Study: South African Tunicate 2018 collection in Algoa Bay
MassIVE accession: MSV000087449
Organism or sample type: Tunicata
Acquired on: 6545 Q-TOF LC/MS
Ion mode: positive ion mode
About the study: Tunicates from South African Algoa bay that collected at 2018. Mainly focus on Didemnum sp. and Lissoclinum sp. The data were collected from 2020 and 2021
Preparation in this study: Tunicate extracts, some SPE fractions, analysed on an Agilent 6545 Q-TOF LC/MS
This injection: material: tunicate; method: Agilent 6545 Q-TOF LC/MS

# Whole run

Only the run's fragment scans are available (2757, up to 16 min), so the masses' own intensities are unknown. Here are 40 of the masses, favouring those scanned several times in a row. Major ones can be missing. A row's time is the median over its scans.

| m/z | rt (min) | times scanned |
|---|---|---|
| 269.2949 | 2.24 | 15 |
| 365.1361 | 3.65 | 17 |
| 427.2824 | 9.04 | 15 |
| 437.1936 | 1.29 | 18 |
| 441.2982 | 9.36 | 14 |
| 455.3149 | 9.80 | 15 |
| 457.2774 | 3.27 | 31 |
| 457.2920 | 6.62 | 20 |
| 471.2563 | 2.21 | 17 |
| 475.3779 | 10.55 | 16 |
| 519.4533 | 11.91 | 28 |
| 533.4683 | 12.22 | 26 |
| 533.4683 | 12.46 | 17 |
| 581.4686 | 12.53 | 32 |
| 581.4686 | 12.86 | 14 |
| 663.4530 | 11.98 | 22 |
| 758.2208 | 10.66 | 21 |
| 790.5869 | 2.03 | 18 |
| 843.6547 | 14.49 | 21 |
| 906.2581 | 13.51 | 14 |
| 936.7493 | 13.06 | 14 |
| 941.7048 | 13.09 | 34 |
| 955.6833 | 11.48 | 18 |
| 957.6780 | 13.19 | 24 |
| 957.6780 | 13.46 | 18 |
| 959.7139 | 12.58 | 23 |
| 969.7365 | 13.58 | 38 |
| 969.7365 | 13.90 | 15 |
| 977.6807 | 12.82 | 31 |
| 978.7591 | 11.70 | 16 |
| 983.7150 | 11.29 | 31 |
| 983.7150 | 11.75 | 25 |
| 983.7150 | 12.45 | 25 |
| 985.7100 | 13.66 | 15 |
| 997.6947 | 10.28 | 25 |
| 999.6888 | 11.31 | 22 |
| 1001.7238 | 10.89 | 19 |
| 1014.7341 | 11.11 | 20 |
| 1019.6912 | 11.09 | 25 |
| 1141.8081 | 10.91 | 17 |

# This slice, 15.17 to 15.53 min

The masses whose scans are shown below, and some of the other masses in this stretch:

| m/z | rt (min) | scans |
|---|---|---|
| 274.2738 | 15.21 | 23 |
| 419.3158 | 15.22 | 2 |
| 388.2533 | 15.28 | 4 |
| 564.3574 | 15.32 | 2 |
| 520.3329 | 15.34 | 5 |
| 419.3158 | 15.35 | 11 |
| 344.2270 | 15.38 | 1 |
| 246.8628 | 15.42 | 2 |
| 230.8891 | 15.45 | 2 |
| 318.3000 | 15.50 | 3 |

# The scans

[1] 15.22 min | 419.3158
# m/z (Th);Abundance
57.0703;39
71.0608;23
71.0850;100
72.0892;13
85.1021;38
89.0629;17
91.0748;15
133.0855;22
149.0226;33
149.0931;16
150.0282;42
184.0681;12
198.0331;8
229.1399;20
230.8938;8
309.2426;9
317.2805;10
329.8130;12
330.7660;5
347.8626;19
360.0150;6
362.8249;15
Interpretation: Ion C26H43O4+, likely [M+H]+ of C26H42O4; structure open. Class: Benzene and substituted derivatives.
Fragment ions:
  57.0703 C4H9+
  71.0850 C5H11+
  85.1021 C6H13+
  91.0748 C4H11O2+
  149.0226 C8H5O3+
  309.2426 C19H33O3+
Ranked candidates for C26H42O4 [M+H]+:
  Maxacalcitol, C=C1C(=CC=C2CCCC3(C)C2CCC3C(C)OCCC(C)(C)O)CC(O)CC1O (0.34)
  Diisononyl phthalate, CC(C)CCCCCCOC(=O)c1ccccc1C(=O)OCCCCCCC(C)C (0.14)
  Bis(3,5,5-trimethylhexyl) phthalate, CC(CCOC(=O)c1ccccc1C(=O)OCCC(C)CC(C)(C)C)CC(C)(C)C (0.05)
  none of these (0.47)

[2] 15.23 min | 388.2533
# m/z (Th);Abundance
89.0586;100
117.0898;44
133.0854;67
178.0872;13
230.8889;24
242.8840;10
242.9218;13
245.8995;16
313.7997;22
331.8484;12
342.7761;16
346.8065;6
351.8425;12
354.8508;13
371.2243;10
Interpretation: Ion formula probably C16H38NO9+.

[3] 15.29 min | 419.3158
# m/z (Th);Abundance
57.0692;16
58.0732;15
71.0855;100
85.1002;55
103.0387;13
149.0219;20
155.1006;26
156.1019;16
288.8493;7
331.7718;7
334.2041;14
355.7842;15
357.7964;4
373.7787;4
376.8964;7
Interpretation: Ion C26H43O4+, likely [M+H]+ of C26H42O4; structure open.
Fragment ions:
  57.0692 C4H9+
  71.0855 C5H11+
  85.1002 C6H13+
  103.0387 C4H7O3+
Ranked candidates for C26H42O4 [M+H]+:
  Maxacalcitol, C=C1C(=CC=C2CCCC3(C)C2CCC3C(C)OCCC(C)(C)O)CC(O)CC1O (0.43)
  Diisononyl phthalate, CC(C)CCCCCCOC(=O)c1ccccc1C(=O)OCCCCCCC(C)C (0.11)
  Bis(3,5,5-trimethylhexyl) phthalate, CC(CCOC(=O)c1ccccc1C(=O)OCCC(C)CC(C)(C)C)CC(C)(C)C (0.06)
  none of these (0.40)

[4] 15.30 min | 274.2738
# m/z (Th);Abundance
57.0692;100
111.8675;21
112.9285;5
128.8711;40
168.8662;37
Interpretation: Ion formula C16H36NO2+; adduct and structure open.
Fragment ions:
  57.0692 C4H9+

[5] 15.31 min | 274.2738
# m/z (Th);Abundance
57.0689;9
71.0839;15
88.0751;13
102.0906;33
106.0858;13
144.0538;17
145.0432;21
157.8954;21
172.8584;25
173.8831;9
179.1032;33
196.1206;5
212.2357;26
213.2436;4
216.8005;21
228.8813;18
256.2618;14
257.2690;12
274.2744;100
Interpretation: Ion formula C16H36NO2+; adduct and structure open.

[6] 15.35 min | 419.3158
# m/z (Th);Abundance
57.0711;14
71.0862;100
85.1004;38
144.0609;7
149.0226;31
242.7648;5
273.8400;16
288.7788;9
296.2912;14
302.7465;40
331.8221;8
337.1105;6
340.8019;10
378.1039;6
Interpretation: Ion C26H43O4+, likely [M+H]+ of C26H42O4; structure open. Class: Benzene and substituted derivatives.
Fragment ions:
  71.0862 C5H11+
  85.1004 C6H13+
  149.0226 C8H5O3+

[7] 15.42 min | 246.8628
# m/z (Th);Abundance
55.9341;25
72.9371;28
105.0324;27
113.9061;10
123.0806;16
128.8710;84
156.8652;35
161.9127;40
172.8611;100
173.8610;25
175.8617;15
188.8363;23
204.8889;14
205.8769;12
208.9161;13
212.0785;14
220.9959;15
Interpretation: Likely inorganic or metal-containing ion.

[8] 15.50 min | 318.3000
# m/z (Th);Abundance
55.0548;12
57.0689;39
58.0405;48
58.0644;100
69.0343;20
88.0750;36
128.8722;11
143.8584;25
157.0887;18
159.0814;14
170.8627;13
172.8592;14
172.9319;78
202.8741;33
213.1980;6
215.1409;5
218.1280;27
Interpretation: Ion formula C18H40NO3+; adduct and structure open.
Fragment ions:
  55.0548 C4H7+
  57.0689 C4H9+
  58.0644 C3H8N+
  69.0343 C4H5O+
  88.0750 C4H10NO+

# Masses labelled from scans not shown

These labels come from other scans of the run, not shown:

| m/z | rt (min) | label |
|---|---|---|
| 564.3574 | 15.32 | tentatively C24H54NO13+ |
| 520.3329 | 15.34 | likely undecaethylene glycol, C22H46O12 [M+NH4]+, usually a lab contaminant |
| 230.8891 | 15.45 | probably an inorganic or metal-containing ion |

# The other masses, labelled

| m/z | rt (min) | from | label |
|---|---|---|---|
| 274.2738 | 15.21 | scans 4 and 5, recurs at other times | C16H36NO2+ (perhaps background, or a peak's tail) |
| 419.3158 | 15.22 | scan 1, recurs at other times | probably C26H42O4 [M+H]+ (perhaps background, or a peak's tail) |
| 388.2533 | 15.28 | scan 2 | tentatively C16H38NO9+ |
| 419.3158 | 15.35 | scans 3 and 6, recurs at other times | probably C26H42O4 [M+H]+ (perhaps background, or a peak's tail) |
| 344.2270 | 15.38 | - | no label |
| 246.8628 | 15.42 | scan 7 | probably an inorganic or metal-containing ion |
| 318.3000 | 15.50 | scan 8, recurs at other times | C18H40NO3+ (perhaps background, or a peak's tail) |